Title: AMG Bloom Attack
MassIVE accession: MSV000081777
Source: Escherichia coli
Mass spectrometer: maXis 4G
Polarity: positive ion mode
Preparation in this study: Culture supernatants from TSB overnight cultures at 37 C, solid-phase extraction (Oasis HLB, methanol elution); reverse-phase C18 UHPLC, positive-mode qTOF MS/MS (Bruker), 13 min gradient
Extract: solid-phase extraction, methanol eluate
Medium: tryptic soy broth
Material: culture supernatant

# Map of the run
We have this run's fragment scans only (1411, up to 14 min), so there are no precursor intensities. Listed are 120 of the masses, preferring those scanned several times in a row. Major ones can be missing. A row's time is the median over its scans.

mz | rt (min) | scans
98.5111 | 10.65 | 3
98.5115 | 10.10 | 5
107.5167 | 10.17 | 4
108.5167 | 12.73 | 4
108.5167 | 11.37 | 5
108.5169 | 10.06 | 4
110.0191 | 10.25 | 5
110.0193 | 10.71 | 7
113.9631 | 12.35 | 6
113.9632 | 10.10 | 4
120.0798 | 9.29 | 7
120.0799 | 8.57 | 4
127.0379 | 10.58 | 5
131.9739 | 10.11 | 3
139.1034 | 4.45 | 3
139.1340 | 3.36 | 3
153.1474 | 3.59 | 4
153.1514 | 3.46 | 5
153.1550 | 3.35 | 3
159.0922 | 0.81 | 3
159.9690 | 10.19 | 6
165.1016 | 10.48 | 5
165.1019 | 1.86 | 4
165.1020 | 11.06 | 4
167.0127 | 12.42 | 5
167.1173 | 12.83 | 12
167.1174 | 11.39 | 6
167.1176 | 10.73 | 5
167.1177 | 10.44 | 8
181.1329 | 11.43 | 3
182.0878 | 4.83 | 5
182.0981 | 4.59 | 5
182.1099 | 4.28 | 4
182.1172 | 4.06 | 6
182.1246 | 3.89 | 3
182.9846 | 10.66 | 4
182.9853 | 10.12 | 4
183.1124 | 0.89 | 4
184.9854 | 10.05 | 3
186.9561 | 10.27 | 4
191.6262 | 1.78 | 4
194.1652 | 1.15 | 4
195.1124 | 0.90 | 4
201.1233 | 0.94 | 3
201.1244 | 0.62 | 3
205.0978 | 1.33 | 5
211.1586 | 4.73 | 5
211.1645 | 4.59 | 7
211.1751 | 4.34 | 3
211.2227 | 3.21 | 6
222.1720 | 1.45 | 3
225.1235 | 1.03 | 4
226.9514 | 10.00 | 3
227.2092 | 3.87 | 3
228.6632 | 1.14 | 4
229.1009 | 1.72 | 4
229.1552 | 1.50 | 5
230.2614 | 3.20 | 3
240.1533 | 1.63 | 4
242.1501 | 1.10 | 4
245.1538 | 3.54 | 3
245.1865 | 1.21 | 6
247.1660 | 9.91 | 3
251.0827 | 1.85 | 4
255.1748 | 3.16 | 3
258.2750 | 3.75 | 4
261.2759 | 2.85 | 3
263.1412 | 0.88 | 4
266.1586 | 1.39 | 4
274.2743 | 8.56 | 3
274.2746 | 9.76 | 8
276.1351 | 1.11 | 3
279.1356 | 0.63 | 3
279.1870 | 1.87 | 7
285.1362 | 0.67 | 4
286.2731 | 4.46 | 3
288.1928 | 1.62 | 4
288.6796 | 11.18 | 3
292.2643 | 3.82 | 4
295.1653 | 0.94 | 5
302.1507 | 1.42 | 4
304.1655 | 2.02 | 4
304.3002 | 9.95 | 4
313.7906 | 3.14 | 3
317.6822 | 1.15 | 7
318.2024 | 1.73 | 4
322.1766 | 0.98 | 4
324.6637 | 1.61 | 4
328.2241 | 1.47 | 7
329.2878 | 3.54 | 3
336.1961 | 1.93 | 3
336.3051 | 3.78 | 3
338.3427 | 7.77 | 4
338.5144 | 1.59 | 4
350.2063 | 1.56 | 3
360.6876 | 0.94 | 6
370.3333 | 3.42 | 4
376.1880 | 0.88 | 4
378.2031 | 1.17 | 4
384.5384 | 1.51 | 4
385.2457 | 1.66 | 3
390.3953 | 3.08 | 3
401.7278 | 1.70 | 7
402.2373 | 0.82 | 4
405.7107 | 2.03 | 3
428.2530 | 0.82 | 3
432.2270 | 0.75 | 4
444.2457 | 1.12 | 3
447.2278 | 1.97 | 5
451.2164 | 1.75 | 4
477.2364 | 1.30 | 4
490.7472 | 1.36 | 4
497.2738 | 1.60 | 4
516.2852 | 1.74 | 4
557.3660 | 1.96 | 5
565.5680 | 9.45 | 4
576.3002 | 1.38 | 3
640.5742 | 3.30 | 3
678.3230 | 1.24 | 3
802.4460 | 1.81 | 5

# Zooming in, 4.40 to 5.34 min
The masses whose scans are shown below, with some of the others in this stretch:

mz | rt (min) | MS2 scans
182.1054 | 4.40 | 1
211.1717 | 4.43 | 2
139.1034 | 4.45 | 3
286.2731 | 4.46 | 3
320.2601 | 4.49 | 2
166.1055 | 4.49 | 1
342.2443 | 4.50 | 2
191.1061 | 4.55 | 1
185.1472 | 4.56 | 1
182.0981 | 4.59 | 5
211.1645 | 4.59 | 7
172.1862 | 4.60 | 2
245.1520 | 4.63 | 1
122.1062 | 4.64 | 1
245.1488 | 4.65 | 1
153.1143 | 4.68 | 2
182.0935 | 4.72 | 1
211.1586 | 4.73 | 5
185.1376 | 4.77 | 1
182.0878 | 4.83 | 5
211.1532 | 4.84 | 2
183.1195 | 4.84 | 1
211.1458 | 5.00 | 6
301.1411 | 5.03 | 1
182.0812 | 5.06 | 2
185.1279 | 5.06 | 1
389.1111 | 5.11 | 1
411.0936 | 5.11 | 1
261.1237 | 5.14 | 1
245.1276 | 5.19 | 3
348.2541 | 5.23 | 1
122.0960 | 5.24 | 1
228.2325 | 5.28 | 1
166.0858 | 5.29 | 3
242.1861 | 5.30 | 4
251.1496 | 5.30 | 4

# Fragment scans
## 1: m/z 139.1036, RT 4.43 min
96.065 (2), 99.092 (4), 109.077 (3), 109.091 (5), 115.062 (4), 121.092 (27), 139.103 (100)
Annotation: Neutral losses: H2O to 121.092. No confident formula. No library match.

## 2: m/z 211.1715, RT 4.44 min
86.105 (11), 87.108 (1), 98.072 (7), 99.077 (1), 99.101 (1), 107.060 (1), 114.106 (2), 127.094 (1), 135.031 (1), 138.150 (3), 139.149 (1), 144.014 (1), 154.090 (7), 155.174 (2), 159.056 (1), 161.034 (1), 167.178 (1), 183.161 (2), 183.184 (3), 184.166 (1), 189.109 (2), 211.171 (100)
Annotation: Fragments with one fitting formula: 139.149 C10H19+. No confident formula. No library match.

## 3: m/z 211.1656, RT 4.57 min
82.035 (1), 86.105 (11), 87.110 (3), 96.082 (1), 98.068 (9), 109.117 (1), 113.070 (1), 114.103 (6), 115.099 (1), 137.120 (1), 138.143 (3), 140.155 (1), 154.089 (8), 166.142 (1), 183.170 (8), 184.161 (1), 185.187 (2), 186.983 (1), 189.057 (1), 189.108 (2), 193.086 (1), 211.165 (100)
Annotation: Neutral losses: CO to 183.170. No confident formula. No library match.

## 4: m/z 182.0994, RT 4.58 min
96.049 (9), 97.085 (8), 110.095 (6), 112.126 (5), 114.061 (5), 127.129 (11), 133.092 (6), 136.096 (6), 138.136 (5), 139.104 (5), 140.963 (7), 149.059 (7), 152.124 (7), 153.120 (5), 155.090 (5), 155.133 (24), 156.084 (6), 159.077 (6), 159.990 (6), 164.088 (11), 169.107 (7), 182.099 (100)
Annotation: Neutral losses: H2O to 164.088. Fragments with one fitting formula: 136.096 C5H14NO3+. No confident formula. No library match.

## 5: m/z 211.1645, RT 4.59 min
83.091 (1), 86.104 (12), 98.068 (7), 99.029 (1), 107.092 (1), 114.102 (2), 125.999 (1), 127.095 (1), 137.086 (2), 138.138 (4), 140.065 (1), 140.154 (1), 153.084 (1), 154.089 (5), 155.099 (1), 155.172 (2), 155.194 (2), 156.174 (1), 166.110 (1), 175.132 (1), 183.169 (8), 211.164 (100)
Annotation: Neutral losses: CO to 183.169. No confident formula. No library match.

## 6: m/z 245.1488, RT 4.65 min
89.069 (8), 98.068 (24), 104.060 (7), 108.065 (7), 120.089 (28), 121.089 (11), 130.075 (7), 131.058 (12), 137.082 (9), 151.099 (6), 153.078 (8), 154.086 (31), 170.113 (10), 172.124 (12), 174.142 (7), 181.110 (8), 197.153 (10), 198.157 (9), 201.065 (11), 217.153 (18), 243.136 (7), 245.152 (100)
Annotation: Neutral losses: CO to 217.153, C3H9NO2 to 154.086. Fragments with one fitting formula: 108.065 C3H10NO3+. No confident formula. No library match.

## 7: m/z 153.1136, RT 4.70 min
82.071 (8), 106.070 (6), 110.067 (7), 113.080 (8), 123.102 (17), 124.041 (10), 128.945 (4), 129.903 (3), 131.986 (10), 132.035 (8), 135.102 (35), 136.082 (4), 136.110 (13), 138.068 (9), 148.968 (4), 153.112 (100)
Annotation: Neutral losses: H2O to 135.102, CH2O to 123.102. Fragments with one fitting formula: 113.080 C4H9N4+. No confident formula. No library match.

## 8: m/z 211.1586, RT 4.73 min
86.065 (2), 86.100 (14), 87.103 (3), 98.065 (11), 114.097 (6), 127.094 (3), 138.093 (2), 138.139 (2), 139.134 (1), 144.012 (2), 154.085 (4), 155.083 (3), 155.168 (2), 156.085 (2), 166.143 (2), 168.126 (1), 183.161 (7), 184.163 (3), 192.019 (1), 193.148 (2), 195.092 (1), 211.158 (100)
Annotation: Neutral losses: H2O to 193.148. Fragments with one fitting formula: 138.093 C8H12NO+. No confident formula. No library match.

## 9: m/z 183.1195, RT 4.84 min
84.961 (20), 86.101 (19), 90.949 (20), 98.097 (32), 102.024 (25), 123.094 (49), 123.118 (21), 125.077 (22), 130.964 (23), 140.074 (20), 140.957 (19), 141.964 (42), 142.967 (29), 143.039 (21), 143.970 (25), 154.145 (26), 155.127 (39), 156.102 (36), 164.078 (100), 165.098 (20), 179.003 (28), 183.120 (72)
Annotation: Fragments with one fitting formula: 123.118 C9H15+. No confident formula. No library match.

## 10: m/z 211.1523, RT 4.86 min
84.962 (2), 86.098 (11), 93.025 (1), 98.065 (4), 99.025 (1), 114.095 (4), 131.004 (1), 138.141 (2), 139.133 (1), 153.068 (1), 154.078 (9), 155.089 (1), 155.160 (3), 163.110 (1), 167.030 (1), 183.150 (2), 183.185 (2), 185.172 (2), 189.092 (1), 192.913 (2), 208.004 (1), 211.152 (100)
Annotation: Neutral losses: C4H8 to 155.089. No confident formula. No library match.

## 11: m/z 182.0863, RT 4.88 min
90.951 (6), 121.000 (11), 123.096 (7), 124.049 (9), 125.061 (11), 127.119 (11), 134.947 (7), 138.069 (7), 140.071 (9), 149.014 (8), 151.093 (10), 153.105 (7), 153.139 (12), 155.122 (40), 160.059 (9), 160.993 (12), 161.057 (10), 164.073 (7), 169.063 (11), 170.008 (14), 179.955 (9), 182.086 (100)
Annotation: No confident formula. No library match.

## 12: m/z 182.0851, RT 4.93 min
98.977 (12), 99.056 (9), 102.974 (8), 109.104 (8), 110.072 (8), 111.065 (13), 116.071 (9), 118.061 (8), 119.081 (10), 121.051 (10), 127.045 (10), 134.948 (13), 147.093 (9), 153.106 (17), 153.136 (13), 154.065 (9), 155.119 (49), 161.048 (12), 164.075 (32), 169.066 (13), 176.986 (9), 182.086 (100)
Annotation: Neutral losses: H2O to 164.075. No confident formula. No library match.

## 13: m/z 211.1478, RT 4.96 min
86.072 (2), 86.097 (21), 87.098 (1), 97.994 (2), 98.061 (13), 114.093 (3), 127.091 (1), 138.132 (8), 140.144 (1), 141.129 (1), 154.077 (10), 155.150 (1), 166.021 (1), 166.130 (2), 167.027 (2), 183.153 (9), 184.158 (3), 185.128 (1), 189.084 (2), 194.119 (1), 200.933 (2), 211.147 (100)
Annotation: Neutral losses: CO to 183.153. No confident formula. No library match.

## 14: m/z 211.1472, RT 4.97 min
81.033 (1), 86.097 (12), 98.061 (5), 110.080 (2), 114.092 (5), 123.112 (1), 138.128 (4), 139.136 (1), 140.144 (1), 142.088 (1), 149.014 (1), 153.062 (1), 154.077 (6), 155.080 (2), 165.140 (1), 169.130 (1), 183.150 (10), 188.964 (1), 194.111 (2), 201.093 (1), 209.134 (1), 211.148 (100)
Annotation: Fragments with one fitting formula: 165.140 C10H17N2+, 114.092 C6H12NO+, 98.061 C5H8NO+. No confident formula. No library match.

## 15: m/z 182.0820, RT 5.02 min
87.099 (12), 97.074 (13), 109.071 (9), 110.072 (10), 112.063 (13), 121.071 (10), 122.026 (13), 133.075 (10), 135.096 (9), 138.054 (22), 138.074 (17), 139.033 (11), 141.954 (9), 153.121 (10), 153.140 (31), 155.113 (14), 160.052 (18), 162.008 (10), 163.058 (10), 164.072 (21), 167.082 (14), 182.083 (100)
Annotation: Neutral losses: H2O to 164.072. No confident formula. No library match.

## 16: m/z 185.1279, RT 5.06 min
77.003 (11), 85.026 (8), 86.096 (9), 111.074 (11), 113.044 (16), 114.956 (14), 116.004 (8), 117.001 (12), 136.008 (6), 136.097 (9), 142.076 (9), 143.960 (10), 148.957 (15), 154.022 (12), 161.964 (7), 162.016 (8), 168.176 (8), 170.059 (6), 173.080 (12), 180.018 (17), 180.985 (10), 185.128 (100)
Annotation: Ion formula probably C9H17N2O2+. This scan alone may not settle the call.

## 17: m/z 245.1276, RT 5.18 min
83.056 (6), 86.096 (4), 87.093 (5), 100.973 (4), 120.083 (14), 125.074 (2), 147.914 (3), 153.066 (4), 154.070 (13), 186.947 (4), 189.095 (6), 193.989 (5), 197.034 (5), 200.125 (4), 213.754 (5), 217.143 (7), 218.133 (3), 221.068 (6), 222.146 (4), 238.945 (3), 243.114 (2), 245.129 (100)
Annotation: Ion formula probably C14H17N2O2+.

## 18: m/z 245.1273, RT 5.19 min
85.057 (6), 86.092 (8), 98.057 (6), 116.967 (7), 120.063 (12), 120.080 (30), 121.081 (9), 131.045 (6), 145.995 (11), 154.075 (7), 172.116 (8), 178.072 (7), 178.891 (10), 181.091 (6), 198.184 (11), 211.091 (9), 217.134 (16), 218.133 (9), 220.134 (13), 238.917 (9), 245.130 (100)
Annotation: Ion formula probably C14H17N2O2+. This scan alone may not settle the call.

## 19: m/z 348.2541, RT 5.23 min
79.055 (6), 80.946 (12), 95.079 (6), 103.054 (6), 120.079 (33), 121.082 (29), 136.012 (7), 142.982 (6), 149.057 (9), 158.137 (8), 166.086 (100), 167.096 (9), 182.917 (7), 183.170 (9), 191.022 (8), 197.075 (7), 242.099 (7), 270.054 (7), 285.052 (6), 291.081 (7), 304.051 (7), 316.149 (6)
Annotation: The ion is C21H34NO3+. Class: Carboxylic acids and derivatives.
Fragment ions: m/z 166.086 C9H12NO2+; m/z 120.079 C8H10N+; m/z 103.054 C8H7+; m/z 79.055 C6H7+

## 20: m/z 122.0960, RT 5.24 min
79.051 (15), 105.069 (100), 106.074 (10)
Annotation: The ion is C8H12N+. Class: Benzene and substituted derivatives.
Fragment ions: m/z 105.069 C8H9+ loss of NH3

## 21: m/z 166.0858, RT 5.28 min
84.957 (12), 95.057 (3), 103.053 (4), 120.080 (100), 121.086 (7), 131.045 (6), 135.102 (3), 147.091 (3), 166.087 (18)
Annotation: Likely Phenylalanine, NC(Cc1ccccc1)C(=O)O (C9H11NO2, [M+H]+). This scan alone may not settle the call.
Structure candidates for C9H11NO2 [M+H]+, most likely first: Phenylalanine, NC(Cc1ccccc1)C(=O)O (82%); not listed (18%)
Fragment ions: m/z 166.087 precursor; m/z 120.080 C8H10N+ phenylalanine immonium; m/z 103.053 C8H7+ loss of CH5NO2

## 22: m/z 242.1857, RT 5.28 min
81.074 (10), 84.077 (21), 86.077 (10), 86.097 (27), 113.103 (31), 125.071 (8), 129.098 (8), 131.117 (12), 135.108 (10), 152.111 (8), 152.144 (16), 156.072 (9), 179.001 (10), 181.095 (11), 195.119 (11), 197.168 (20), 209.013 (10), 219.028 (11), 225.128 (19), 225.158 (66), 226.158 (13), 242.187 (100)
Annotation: Ion formula probably C12H24N3O2+. This scan alone may not settle the call.

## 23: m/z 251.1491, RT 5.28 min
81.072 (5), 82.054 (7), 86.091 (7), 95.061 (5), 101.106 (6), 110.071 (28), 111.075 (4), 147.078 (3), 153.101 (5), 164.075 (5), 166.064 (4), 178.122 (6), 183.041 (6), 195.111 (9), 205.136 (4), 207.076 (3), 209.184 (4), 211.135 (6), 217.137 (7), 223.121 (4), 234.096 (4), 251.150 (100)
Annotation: Ion formula probably C12H19N4O2+. This scan alone may not settle the call.

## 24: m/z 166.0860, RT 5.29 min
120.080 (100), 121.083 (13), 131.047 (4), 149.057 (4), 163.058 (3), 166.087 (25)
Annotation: Likely Phenylalanine, NC(Cc1ccccc1)C(=O)O (C9H11NO2, [M+H]+). This scan alone may not settle the call.
Structure candidates for C9H11NO2 [M+H]+, most likely first: Phenylalanine, NC(Cc1ccccc1)C(=O)O (70%); not listed (30%)
Fragment ions: m/z 166.087 precursor; m/z 120.080 C8H10N+ phenylalanine immonium

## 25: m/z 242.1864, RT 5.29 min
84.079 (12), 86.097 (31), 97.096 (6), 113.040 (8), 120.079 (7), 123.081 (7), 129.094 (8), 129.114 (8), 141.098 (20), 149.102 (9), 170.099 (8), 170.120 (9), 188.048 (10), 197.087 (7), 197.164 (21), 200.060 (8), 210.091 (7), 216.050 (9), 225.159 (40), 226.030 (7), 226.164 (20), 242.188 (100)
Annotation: Ion formula probably C12H24N3O2+.

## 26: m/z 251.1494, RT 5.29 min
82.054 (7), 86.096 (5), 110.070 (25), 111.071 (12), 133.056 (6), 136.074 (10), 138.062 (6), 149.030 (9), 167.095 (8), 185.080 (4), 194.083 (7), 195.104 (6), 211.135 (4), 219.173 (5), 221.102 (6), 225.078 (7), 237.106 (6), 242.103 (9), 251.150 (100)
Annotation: Ion formula probably C12H19N4O2+. This scan alone may not settle the call.

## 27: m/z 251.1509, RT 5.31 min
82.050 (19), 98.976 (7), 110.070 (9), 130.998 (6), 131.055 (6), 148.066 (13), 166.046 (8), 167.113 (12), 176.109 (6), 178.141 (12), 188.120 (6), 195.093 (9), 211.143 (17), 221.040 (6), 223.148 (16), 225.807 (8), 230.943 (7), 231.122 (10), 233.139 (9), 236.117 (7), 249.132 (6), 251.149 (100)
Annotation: Ion formula probably C12H19N4O2+. This scan alone may not settle the call.

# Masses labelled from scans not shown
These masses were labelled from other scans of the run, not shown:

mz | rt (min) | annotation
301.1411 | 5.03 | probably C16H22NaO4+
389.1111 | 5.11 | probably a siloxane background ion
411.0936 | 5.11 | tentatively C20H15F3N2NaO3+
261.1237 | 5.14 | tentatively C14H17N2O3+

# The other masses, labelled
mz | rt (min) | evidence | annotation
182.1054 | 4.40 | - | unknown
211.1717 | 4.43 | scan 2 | unknown
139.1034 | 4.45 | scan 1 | unknown
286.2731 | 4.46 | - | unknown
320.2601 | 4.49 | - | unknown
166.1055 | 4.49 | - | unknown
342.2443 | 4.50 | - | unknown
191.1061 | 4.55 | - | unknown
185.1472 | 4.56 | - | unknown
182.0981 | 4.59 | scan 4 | unknown
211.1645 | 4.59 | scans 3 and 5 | unknown
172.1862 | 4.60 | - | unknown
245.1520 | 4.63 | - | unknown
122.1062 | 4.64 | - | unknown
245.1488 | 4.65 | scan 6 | unknown
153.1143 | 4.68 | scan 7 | unknown
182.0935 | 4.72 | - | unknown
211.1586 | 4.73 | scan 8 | unknown
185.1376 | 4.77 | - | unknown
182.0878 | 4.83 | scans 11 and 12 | unknown
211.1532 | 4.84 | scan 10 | unknown
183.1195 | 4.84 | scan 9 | unknown
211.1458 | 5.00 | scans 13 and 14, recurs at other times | unknown (perhaps background, or a peak's tail)
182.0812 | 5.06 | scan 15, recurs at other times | unknown (perhaps background, or a peak's tail)
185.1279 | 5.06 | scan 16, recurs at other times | tentatively C9H17N2O2+ (perhaps background, or a peak's tail)
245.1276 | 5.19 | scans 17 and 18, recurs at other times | tentatively C14H17N2O2+ (perhaps background, or a peak's tail)
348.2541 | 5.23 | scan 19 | C21H34NO3+
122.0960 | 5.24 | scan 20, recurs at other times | C8H12N+ (perhaps background, or a peak's tail)
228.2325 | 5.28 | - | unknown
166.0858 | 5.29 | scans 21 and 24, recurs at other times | likely Phenylalanine, C9H11NO2 [M+H]+ (perhaps background, or a peak's tail)
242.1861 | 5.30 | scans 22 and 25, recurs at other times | tentatively C12H24N3O2+ (perhaps background, or a peak's tail)
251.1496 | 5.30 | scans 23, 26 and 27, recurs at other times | tentatively C12H19N4O2+ (perhaps background, or a peak's tail)